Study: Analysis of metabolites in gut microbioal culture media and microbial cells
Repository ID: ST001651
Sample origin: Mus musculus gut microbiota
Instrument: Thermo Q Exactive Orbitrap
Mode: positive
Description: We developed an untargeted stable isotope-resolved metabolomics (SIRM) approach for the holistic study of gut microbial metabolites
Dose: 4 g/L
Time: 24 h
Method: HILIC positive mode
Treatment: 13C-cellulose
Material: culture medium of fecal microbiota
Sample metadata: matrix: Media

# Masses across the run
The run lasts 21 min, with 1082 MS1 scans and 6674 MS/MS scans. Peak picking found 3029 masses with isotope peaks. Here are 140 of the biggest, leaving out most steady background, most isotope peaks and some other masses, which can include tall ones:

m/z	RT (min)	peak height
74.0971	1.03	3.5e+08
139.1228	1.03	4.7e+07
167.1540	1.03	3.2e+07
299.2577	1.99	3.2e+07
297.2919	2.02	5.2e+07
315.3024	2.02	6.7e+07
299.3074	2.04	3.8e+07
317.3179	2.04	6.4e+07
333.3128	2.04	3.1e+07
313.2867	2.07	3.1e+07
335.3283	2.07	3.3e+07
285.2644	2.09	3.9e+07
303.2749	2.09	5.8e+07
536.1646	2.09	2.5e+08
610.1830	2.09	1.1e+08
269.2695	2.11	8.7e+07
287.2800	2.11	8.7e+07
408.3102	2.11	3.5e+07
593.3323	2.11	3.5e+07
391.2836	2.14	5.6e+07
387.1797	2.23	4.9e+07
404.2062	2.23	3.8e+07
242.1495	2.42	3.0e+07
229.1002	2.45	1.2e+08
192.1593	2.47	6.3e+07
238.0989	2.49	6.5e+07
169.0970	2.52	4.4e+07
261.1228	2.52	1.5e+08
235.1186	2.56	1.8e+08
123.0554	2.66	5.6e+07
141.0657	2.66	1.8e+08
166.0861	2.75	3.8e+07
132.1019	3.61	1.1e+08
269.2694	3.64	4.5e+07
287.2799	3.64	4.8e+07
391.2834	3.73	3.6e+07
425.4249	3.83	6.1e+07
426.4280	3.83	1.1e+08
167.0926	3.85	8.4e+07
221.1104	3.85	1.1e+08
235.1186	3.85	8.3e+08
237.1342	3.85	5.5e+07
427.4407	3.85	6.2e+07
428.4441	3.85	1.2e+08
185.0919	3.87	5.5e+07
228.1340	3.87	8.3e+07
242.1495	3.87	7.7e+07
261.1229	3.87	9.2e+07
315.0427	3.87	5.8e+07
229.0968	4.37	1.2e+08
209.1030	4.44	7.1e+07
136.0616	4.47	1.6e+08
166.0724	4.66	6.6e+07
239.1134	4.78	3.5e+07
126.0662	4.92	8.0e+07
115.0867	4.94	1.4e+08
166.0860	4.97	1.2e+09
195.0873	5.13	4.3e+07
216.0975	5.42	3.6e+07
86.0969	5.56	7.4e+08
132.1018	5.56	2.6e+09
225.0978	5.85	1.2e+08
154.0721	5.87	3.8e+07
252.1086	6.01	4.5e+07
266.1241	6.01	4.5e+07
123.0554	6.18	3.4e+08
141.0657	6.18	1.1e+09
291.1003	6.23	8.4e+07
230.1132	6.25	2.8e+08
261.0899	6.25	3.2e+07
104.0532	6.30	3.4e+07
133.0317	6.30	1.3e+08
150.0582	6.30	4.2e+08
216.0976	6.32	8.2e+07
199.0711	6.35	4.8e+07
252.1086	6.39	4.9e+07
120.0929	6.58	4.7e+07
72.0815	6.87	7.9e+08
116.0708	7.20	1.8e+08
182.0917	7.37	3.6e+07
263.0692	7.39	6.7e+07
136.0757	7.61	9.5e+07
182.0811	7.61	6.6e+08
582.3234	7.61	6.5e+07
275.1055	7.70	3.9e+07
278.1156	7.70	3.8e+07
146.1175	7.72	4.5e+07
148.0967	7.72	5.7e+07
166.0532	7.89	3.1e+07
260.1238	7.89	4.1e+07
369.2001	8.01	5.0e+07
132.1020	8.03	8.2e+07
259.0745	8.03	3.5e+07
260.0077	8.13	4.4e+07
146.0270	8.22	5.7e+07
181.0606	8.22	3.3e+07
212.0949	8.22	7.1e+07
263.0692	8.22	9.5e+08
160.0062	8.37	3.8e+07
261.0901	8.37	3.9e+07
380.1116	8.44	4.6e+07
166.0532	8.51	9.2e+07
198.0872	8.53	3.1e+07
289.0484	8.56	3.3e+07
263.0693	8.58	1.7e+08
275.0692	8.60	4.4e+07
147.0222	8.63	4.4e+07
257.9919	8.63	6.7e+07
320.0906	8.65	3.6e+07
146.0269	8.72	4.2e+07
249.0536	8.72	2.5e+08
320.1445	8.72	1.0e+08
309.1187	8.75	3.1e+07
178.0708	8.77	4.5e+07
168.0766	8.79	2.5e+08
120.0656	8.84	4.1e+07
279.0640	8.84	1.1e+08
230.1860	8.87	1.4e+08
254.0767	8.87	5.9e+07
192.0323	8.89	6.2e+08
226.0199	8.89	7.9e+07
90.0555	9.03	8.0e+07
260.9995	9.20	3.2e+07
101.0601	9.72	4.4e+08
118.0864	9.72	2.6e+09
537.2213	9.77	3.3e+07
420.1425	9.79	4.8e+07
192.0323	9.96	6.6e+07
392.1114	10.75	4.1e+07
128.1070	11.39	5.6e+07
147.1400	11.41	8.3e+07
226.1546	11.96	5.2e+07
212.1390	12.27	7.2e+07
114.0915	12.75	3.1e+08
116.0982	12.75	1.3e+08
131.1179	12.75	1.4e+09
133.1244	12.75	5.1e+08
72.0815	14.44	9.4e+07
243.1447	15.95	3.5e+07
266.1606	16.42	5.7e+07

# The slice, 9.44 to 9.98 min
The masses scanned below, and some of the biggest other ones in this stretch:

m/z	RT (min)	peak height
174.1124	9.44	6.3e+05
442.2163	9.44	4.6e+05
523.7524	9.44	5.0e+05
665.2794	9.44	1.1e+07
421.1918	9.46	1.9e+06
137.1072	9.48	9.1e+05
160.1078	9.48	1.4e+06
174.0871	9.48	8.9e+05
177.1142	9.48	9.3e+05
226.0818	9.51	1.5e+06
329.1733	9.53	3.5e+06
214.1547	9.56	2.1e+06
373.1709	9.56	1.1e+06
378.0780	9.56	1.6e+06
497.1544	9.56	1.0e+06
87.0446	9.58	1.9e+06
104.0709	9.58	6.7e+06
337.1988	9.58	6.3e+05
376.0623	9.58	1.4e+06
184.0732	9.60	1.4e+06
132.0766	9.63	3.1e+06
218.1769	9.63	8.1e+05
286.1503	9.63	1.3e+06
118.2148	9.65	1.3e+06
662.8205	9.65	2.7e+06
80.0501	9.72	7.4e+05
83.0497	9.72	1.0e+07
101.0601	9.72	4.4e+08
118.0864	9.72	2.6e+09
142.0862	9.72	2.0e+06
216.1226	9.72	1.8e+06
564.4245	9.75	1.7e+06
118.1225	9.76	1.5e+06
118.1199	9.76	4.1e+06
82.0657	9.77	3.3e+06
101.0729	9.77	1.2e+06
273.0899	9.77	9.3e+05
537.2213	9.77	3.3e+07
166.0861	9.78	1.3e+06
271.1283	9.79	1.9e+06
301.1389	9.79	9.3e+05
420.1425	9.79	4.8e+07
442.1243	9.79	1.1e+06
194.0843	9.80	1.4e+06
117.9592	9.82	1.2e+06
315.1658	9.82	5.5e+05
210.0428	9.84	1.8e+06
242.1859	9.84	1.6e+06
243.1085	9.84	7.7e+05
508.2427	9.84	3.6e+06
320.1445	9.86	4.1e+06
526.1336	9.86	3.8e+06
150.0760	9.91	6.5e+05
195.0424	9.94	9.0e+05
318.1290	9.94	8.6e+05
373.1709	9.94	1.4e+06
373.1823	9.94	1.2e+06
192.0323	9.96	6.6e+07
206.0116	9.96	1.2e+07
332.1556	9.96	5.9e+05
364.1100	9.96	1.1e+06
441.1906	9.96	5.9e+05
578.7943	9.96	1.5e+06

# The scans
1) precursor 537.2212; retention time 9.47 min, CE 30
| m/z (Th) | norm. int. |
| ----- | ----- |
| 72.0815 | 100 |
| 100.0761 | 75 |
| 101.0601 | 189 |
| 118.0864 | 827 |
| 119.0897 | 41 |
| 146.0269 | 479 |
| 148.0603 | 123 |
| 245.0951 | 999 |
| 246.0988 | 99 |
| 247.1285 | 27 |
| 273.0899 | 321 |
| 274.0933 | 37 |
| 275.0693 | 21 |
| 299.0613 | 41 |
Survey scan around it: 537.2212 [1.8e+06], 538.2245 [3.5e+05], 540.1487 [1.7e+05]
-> Small ions: 118.0864 C5H12NO2+, 101.0601 C5H9O2+, 100.0761 C5H10NO+, 72.0815 C4H10N+.

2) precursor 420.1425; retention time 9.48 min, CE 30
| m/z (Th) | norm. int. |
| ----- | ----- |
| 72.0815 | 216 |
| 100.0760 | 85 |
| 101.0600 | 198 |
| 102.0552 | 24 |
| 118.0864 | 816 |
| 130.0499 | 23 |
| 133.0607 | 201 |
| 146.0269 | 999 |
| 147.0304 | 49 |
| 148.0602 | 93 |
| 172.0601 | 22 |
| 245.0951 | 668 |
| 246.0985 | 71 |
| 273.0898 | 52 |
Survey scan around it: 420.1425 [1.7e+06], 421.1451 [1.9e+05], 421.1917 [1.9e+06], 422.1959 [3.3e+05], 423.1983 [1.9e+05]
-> Likely formula C16H25N3O8S ([M+H]+, ion C16H26N3O8S+).
Fragment ions:
m/z 273.0898 C11H17N2O4S+ (C5H9NO4 lost)
m/z 245.0951 C10H17N2O3S+ (C6H9NO5 lost)
m/z 148.0602 C5H10NO4+
m/z 146.0269 C5H8NO2S+
m/z 133.0607 C4H9N2O3+
m/z 118.0864 C5H12NO2+
m/z 101.0600 C5H9O2+
m/z 100.0760 C5H10NO+
m/z 72.0815 C4H10N+

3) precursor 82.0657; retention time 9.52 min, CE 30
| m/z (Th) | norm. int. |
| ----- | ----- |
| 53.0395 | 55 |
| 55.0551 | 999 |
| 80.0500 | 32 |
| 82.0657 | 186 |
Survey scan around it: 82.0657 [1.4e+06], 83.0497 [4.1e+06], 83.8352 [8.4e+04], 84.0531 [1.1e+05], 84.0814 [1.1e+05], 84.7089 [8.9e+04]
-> Ion formula probably C5H8N+.
Fragment ions:
m/z 82.0657 C5H8N+ (precursor)
m/z 55.0551 C4H7+ (HCN lost)
m/z 53.0395 C4H5+ (CH3N lost)

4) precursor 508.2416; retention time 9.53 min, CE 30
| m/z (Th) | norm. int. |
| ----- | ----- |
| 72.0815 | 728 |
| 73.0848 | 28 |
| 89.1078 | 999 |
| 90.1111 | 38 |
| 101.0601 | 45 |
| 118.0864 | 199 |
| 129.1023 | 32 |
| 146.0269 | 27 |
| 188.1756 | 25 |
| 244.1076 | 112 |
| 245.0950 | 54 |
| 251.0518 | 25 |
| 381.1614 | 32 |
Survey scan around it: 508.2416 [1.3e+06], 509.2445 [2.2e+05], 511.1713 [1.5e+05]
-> Small ions: 118.0864 C5H12NO2+, 89.1078 C4H13N2+, 72.0815 C4H10N+.

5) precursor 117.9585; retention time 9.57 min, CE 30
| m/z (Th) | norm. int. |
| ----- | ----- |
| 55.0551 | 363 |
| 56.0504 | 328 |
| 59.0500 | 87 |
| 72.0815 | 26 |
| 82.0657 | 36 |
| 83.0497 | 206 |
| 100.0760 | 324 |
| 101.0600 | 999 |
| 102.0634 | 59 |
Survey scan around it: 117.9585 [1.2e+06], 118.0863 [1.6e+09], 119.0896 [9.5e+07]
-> Unassigned. The spectrum may be mixed.

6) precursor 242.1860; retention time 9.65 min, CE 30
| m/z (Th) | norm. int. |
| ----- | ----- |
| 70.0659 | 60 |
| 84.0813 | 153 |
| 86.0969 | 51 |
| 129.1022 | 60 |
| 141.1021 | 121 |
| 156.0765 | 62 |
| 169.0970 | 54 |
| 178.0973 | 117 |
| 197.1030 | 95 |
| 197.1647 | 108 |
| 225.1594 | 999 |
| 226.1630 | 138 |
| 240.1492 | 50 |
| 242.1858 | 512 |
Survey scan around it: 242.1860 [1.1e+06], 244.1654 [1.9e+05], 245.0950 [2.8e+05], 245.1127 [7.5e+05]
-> Likely formula C12H23N3O2 ([M+H]+, ion C12H24N3O2+).
Candidates for C12H23N3O2 [M+H]+, with the chance of each:
3-(4-aminobutyl)-6-(2-methylpropyl)piperazine-2,5-dione, CC(C)CC1NC(=O)C(CCCCN)NC1=O 0.40
3-(4-aminobutyl)-6-[(2S)-butan-2-yl]piperazine-2,5-dione, CCC(C)C1NC(=O)C(CCCCN)NC1=O (in silico) 0.10
not listed 0.50
Fragment ions:
m/z 242.1858 C12H24N3O2+ (precursor)
m/z 225.1594 C12H21N2O2+ (NH3 lost)
m/z 197.1647 C11H21N2O+ (CH3NO lost)
m/z 169.0970 C8H13N2O2+ (C4H11N lost)
m/z 156.0765 C6H10N3O2+ (C6H14 lost)
m/z 141.1021 C7H13N2O+ (C5H11NO lost)
m/z 129.1022 C6H13N2O+ (C6H11NO lost)
m/z 86.0969 C5H12N+ (C7H12N2O2 lost)
m/z 84.0813 C5H10N+ (C7H14N2O2 lost)
m/z 70.0659 C4H8N+ (C8H16N2O2 lost)

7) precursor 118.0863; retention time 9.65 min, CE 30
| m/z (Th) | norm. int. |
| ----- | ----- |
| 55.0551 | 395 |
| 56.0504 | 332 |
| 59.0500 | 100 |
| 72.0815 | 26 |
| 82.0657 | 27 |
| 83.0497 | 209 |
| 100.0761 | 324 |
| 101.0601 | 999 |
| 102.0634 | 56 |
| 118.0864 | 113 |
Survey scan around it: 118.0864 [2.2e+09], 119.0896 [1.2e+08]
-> Level 3: C5H11NO2 | [M+H]+ | 5-aminopentanoate or isomer | NCCCCC(=O)O The isomer 3-Amino-2,2-dimethylpropanoic acid (CC(C)(CN)C(=O)O) fits about as well.
Fragment ions:
m/z 118.0864 C5H12NO2+ (precursor)
m/z 101.0601 C5H9O2+ (NH3 lost)
m/z 100.0761 C5H10NO+ (H2O lost)
m/z 83.0497 C5H7O+ (H2O + NH3 lost)
m/z 82.0657 C5H8N+ (2 H2O lost)
m/z 72.0815 C4H10N+ (CH2O2 lost)
m/z 59.0500 C3H7O+ (C2H5NO lost)
m/z 56.0504 C3H6N+ (C2H6O2 lost)
m/z 55.0551 C4H7+ (CH5NO2 lost)

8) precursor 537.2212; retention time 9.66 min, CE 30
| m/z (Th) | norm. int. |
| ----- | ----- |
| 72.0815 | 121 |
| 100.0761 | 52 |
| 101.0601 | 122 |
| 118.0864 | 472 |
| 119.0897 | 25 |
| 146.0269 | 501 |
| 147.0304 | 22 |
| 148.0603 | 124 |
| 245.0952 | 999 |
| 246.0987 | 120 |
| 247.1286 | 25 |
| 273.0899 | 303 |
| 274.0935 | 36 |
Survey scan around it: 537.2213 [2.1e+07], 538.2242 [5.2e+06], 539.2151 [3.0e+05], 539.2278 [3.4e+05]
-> Small ions: 118.0864 C5H12NO2+, 101.0601 C5H9O2+, 100.0761 C5H10NO+, 72.0815 C4H10N+.

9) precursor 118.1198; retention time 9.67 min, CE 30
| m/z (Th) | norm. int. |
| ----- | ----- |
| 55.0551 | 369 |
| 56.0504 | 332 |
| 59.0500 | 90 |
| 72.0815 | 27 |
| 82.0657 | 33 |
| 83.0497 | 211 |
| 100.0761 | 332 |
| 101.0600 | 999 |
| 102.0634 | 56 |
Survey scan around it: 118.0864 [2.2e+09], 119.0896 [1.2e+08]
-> No confident match or formula. The spectrum may be mixed.

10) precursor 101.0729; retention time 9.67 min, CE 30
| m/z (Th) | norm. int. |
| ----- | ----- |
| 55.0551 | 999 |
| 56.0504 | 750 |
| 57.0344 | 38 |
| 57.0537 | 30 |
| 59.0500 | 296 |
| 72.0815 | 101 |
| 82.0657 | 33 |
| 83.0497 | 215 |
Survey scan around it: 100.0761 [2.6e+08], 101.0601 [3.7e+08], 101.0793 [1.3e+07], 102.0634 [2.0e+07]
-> Small ions: 59.0500 C3H7O+, 56.0504 C3H6N+, 55.0551 C4H7+. The spectrum may be mixed.

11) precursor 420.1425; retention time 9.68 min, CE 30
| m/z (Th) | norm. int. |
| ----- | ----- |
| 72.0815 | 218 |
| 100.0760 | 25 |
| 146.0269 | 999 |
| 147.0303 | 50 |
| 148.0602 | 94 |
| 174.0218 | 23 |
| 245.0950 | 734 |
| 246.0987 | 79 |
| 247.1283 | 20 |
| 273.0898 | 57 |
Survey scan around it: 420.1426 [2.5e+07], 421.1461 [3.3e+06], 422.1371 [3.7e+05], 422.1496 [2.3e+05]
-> Likely formula C16H25N3O8S ([M+H]+, ion C16H26N3O8S+). Likely class: Carboxylic acids and derivatives.
Fragment ions:
m/z 273.0898 C11H17N2O4S+ (C5H9NO4 lost)
m/z 245.0950 C10H17N2O3S+ (C6H9NO5 lost)
m/z 148.0602 C5H10NO4+
m/z 146.0269 C5H8NO2S+
m/z 72.0815 C4H10N+

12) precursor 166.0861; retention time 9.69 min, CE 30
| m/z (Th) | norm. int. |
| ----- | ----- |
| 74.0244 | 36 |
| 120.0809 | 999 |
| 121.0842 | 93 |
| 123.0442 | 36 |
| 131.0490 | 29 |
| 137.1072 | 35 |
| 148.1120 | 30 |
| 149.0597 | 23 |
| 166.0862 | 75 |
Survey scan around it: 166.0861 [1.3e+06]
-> Best structure, with high confidence: Phenylalanine, NC(Cc1ccccc1)C(=O)O (C9H11NO2, [M+H]+). Likely class: Carboxylic acids and derivatives.
Candidates for C9H11NO2 [M+H]+, with the chance of each:
Phenylalanine, NC(Cc1ccccc1)C(=O)O 0.91
not listed 0.09
Fragment ions:
m/z 166.0862 C9H12NO2+ (precursor)
m/z 120.0809 C8H10N+ phenylalanine immonium

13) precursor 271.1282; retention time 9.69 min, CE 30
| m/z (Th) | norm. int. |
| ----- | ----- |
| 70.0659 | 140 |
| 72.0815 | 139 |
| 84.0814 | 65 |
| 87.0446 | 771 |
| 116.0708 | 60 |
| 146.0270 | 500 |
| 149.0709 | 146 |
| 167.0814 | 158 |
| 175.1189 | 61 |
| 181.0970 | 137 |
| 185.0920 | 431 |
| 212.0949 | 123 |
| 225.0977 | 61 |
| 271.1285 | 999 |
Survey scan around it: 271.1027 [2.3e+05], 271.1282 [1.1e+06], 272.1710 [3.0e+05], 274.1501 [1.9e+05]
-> Small ions: 116.0708 C5H10NO2+, 87.0446 C4H7O2+, 84.0814 C5H10N+, 72.0815 C4H10N+, 70.0659 C4H8N+. Commonly read as 70.0659 (proline immonium), though other structures fit.

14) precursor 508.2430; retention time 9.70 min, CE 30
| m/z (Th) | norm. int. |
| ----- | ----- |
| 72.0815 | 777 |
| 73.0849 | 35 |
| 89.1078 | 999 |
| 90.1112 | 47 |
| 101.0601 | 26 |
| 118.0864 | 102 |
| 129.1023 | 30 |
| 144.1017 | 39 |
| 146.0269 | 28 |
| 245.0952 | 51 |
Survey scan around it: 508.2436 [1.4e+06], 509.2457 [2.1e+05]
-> Small ions: 118.0864 C5H12NO2+, 89.1078 C4H13N2+, 72.0815 C4H10N+. Formula candidates: C28H34N3O6+ 0.09.

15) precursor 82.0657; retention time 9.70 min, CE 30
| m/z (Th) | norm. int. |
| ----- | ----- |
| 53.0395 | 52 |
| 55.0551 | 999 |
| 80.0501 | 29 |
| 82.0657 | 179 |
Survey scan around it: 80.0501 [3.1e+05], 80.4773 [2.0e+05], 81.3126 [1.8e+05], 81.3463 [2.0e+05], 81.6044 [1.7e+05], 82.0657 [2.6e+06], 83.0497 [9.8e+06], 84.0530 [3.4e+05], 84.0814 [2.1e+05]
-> Comes out with scan 7, and together they fit one molecule, C5H11NO2, as [M+H]+ there and [M+H-2H2O]+ here. That would make the ion C5H8N+.
Fragment ions:
m/z 82.0657 C5H8N+ (precursor)
m/z 55.0551 C4H7+ (HCN lost)
m/z 53.0395 C4H5+ (CH3N lost)

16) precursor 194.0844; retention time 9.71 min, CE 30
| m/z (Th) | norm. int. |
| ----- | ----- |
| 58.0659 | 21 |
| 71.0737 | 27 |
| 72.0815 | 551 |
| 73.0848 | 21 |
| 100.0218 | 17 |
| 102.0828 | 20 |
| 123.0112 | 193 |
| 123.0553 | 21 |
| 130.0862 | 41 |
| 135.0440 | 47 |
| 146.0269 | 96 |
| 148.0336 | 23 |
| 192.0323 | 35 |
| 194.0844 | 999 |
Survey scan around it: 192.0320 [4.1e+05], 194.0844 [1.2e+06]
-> Ion formula probably C7H16NO3S+.
Fragment ions:
m/z 194.0844 C7H16NO3S+ (precursor)
m/z 146.0269 C5H8NO2S+
m/z 130.0862 C6H12NO2+ (CH4OS lost)
m/z 123.0112 C3H7O3S+ (C4H9N lost)
m/z 72.0815 C4H10N+ (C3H6O3S lost)

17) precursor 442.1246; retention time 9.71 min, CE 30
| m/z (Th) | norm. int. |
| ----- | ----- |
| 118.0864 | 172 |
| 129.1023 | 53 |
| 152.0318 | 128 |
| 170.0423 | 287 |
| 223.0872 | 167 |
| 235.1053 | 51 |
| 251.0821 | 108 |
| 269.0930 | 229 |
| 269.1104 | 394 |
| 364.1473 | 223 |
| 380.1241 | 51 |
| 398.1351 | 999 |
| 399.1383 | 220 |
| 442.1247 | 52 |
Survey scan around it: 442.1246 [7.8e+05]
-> This mass peaks at the same time as that of scan 2, and the two masses fit one molecule, C16H25N3O8S, as [M+H]+ there and [M+Na]+ here. That would make the ion C16H25N3NaO8S+.
Fragment ions:
m/z 442.1247 C16H25N3NaO8S+ (precursor)
m/z 398.1351 C15H25N3NaO6S+ (CO2 lost)
m/z 380.1241 C15H23N3NaO5S+ (CH2O3 lost)
m/z 364.1473 C15H23N3NaO6+ (CH2O2S lost)
m/z 235.1053 C10H16N2NaO3+
m/z 170.0423 C5H9NNaO4+
m/z 152.0318 C5H7NNaO3+
m/z 129.1023 C6H13N2O+
m/z 118.0864 C5H12NO2+

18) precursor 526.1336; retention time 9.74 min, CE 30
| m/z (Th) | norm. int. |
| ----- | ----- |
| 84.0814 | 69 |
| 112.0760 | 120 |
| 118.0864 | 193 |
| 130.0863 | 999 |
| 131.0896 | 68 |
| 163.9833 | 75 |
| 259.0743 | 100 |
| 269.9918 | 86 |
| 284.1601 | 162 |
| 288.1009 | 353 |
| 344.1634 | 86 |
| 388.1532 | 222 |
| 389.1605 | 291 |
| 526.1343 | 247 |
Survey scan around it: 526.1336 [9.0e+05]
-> Small ions: 118.0864 C5H12NO2+, 84.0814 C5H10N+.

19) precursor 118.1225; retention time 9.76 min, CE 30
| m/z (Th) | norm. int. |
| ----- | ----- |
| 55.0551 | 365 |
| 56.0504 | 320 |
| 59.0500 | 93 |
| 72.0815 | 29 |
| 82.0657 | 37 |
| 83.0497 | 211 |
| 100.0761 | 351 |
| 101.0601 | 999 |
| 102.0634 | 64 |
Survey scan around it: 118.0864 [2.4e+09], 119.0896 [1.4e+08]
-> Likely formula C6H15NO ([M+H]+, ion C6H16NO+). Much of the strong signal is not assigned to this ion. The spectrum may be mixed.

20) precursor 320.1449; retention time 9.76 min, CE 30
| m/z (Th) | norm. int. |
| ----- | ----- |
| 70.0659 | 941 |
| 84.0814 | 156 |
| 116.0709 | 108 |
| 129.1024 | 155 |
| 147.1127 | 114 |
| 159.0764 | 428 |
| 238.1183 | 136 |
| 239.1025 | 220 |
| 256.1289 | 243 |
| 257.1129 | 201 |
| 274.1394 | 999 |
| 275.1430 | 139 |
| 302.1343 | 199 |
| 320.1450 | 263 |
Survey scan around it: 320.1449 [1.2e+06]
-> Likely formula C12H21N3O7 ([M+H]+, ion C12H22N3O7+). Likely class: Carboxylic acids and derivatives.
Fragment ions:
m/z 320.1450 C12H22N3O7+ (precursor)
m/z 302.1343 C12H20N3O6+ (H2O lost)
m/z 274.1394 C11H20N3O5+ (CH2O2 lost)
m/z 257.1129 C11H17N2O5+ (CH5NO2 lost)
m/z 256.1289 C11H18N3O4+ (CH2O2 + H2O lost)
m/z 239.1025 C11H15N2O4+
m/z 238.1183 C11H16N3O3+
m/z 159.0764 C6H11N2O3+ (C6H11NO4 lost)
m/z 147.1127 C6H15N2O2+ (C6H7NO5 lost)
m/z 129.1024 C6H13N2O+ (C6H9NO6 lost)
m/z 116.0709 C5H10NO2+
m/z 84.0814 C5H10N+
m/z 70.0659 C4H8N+

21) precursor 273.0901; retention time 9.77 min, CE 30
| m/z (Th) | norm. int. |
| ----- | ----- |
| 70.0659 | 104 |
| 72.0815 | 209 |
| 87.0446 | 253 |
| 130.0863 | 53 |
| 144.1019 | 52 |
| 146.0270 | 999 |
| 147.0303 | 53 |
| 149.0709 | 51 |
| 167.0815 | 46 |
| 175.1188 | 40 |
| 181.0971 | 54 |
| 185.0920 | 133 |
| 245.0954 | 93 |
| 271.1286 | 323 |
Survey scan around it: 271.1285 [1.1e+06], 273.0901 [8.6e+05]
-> Small ions: 87.0446 C4H7O2+, 72.0815 C4H10N+, 70.0659 C4H8N+.

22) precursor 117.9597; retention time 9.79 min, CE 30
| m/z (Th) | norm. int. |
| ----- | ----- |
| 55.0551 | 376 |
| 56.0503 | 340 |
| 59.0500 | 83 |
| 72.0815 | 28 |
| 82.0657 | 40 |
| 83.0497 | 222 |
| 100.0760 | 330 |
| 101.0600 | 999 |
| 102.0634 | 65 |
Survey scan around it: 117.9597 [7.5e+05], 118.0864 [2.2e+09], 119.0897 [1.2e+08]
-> Unknown. The spectrum may be mixed.

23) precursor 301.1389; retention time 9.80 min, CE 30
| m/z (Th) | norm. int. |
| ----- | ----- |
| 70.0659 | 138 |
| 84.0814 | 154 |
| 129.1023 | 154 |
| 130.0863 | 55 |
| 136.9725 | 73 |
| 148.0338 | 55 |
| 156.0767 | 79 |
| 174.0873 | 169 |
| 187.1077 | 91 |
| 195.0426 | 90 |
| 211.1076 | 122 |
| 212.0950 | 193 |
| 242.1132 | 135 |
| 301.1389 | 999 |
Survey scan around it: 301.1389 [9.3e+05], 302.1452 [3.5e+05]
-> Small ions: 156.0767 C6H10N3O2+, 84.0814 C5H10N+, 70.0659 C4H8N+. Commonly read as 84.0814 (lysine or pipecolate immonium), 70.0659 (proline immonium), though other structures fit.

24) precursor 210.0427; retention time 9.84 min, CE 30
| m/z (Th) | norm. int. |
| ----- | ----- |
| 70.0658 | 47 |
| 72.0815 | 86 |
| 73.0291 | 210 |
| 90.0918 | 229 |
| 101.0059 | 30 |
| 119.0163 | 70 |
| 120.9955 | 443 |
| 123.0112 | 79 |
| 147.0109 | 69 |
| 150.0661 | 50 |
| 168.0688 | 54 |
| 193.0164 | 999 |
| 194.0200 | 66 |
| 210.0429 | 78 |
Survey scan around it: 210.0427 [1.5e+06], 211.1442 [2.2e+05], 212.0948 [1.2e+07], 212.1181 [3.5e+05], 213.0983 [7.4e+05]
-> Likely formula C6H11NO5S ([M+H]+, ion C6H12NO5S+). Likely class: Carboxylic acids and derivatives.
Candidates for C6H11NO5S [M+H]+, with the chance of each:
2-amino-3-(2-carboxy-2-hydroxyethyl)sulfanylpropanoic acid, NC(CSCC(O)C(=O)O)C(=O)O 0.30
not listed 0.70
Fragment ions:
m/z 210.0429 C6H12NO5S+ (precursor)
m/z 193.0164 C6H9O5S+ (NH3 lost)
m/z 147.0109 C5H7O3S+ (CH5NO2 lost)
m/z 123.0112 C3H7O3S+ (C3H5NO2 lost)
m/z 120.9955 C3H5O3S+ (C3H7NO2 lost)
m/z 119.0163 C4H7O2S+ (C2H5NO3 lost)
m/z 90.0918 C4H12NO+ (C2O4S lost)
m/z 73.0291 C3H5O2+ (C3H7NO3S lost)
m/z 72.0815 C4H10N+ (C2H2O5S lost)
m/z 70.0658 C4H8N+ (C2H4O5S lost)

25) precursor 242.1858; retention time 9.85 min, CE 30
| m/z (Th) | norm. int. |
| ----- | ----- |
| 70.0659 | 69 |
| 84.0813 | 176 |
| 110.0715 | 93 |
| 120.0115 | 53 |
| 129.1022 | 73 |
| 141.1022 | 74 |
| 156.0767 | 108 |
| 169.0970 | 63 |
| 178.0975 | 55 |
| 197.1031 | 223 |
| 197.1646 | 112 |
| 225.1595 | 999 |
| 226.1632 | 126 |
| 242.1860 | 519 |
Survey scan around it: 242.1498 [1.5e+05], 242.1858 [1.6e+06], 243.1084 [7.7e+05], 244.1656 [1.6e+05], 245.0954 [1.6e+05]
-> Likely formula C12H23N3O2 ([M+H]+, ion C12H24N3O2+).
Candidates for C12H23N3O2 [M+H]+, with the chance of each:
3-(4-aminobutyl)-6-(2-methylpropyl)piperazine-2,5-dione, CC(C)CC1NC(=O)C(CCCCN)NC1=O 0.40
3-(4-aminobutyl)-6-[(2S)-butan-2-yl]piperazine-2,5-dione, CCC(C)C1NC(=O)C(CCCCN)NC1=O (in silico) 0.10
not listed 0.50
Fragment ions:
m/z 242.1860 C12H24N3O2+ (precursor)
m/z 225.1595 C12H21N2O2+ (NH3 lost)
m/z 197.1646 C11H21N2O+ (CH3NO lost)
m/z 169.0970 C8H13N2O2+ (C4H11N lost)
m/z 156.0767 C6H10N3O2+ (C6H14 lost)
m/z 141.1022 C7H13N2O+ (C5H11NO lost)
m/z 129.1022 C6H13N2O+ (C6H11NO lost)
m/z 110.0715 C5H8N3+ (C7H16O2 lost)
m/z 84.0813 C5H10N+ (C7H14N2O2 lost)
m/z 70.0659 C4H8N+ (C8H16N2O2 lost)

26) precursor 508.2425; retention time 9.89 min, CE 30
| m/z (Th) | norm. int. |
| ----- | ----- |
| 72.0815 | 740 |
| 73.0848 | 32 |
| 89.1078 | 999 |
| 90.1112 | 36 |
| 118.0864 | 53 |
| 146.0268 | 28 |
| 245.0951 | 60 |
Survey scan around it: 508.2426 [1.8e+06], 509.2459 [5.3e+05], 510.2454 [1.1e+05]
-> Small ions: 118.0864 C5H12NO2+, 89.1078 C4H13N2+, 72.0815 C4H10N+.

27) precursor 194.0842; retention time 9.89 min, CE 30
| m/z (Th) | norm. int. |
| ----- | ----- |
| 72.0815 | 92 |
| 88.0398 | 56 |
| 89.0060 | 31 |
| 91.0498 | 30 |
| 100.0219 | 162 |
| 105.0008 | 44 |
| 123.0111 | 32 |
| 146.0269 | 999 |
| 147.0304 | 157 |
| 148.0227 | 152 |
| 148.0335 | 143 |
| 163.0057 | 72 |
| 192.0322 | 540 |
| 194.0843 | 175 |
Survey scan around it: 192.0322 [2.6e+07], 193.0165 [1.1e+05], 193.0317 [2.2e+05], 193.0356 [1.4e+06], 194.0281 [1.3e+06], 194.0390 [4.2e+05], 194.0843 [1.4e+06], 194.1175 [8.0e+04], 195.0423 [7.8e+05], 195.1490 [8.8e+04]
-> Ion formula probably C7H16NO3S+. The spectrum may be mixed.
Candidates for C7H17NO4S [M+H-H2O]+, with the chance of each:
3-[2-hydroxypropyl(methyl)amino]propane-1-sulfonic acid, CC(O)CN(C)CCCS(=O)(=O)O 0.14
C[N+](C)(CCO)CCCS(=O)(=O)[O-] 0.03
not listed 0.83
Fragment ions:
m/z 194.0843 C7H16NO3S+ (precursor)
m/z 146.0269 C5H8NO2S+
m/z 105.0008 C3H5O2S+ (C4H11NO lost)
m/z 100.0219 C4H6NS+
m/z 88.0398 C3H6NO2+ (C4H10OS lost)
m/z 72.0815 C4H10N+ (C3H6O3S lost)

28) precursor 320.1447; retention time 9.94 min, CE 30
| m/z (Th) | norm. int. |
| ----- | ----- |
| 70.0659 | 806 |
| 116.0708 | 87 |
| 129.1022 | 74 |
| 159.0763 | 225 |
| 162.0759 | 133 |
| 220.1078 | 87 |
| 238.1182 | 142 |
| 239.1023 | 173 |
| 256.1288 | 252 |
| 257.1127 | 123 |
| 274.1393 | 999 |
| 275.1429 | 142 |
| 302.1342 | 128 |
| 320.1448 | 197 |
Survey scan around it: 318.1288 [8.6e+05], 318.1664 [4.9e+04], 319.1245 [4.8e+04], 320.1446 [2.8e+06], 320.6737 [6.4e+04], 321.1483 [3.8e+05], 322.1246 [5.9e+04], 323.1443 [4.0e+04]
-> Likely formula C12H21N3O7 ([M+H]+, ion C12H22N3O7+). Likely class: Carboxylic acids and derivatives.
Fragment ions:
m/z 320.1448 C12H22N3O7+ (precursor)
m/z 302.1342 C12H20N3O6+ (H2O lost)
m/z 274.1393 C11H20N3O5+ (CH2O2 lost)
m/z 257.1127 C11H17N2O5+ (CH5NO2 lost)
m/z 256.1288 C11H18N3O4+ (CH2O2 + H2O lost)
m/z 239.1023 C11H15N2O4+
m/z 238.1182 C11H16N3O3+
m/z 220.1078 C11H14N3O2+
m/z 162.0759 C6H12NO4+ (C6H10N2O3 lost)
m/z 159.0763 C6H11N2O3+ (C6H11NO4 lost)
m/z 129.1022 C6H13N2O+ (C6H9NO6 lost)
m/z 116.0708 C5H10NO2+
m/z 70.0659 C4H8N+

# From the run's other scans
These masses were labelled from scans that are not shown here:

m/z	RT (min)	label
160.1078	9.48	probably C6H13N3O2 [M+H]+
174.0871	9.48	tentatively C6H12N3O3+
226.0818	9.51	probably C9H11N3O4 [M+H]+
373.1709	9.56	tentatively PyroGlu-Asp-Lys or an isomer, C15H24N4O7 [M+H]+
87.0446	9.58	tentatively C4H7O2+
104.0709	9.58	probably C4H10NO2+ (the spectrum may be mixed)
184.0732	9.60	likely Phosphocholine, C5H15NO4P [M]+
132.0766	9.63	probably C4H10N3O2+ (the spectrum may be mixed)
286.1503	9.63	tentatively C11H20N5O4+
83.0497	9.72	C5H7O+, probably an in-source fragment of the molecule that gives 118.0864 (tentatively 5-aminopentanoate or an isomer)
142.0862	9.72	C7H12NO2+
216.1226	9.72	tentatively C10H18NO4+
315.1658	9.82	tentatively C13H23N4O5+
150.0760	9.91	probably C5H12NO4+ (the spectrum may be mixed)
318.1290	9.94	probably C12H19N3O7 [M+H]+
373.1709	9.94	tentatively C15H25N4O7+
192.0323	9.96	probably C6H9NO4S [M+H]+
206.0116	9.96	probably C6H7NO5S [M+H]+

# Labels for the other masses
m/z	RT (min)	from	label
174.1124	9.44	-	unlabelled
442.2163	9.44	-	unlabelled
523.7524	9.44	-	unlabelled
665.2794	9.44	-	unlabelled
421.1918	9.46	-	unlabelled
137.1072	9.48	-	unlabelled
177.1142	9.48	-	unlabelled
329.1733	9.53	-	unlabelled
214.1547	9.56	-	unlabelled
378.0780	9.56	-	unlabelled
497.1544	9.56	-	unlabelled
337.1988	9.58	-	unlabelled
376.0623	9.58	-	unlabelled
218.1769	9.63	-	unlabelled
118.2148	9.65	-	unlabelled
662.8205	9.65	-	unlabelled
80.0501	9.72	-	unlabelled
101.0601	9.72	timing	probably [M+H-NH3]+ of the molecule that gives 118.0864 (tentatively 5-aminopentanoate or an isomer)
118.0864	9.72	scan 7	tentatively 5-aminopentanoate or an isomer, C5H11NO2 [M+H]+
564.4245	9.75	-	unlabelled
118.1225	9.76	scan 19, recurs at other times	probably C6H15NO [M+H]+ (the spectrum may be mixed) (perhaps background, or a peak's tail)
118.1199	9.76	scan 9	unlabelled
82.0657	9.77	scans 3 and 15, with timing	probably [M+H-2H2O]+ of the molecule that gives 118.0864 (tentatively 5-aminopentanoate or an isomer)
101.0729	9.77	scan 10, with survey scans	probably an isotope peak of 100.0761
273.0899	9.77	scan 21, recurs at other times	unlabelled (perhaps background, or a peak's tail)
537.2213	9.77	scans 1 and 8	unlabelled
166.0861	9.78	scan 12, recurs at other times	Phenylalanine, C9H11NO2 [M+H]+ (perhaps background, or a peak's tail)
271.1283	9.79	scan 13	unlabelled
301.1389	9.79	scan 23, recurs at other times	unlabelled (perhaps background, or a peak's tail)
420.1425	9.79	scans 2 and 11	probably C16H25N3O8S [M+H]+
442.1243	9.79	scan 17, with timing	probably [M+Na]+ of the molecule that gives 420.1425 (C16H25N3O8S)
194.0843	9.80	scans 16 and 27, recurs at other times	tentatively C7H16NO3S+ (perhaps background, or a peak's tail)
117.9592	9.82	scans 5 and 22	unlabelled
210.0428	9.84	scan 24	probably C6H11NO5S [M+H]+
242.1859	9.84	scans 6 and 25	probably C12H23N3O2 [M+H]+
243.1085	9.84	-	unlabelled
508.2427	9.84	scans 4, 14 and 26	unlabelled
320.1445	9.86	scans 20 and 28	probably C12H21N3O7 [M+H]+
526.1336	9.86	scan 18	unlabelled
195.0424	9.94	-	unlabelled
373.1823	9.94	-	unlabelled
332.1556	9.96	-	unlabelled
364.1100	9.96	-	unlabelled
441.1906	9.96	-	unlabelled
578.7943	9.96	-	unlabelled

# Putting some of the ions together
- At 9.72 min, 4 masses probably come from one molecule, tentatively 5-aminopentanoate or an isomer (C5H11NO2): 118.0864 [M+H]+, 82.0657 [M+H-2H2O]+, 101.0601 [M+H-NH3]+ and 83.0497 fragment.
- At 9.79 min, 2 masses probably come from one molecule, C16H25N3O8S: 420.1425 [M+H]+ and 442.1243 [M+Na]+.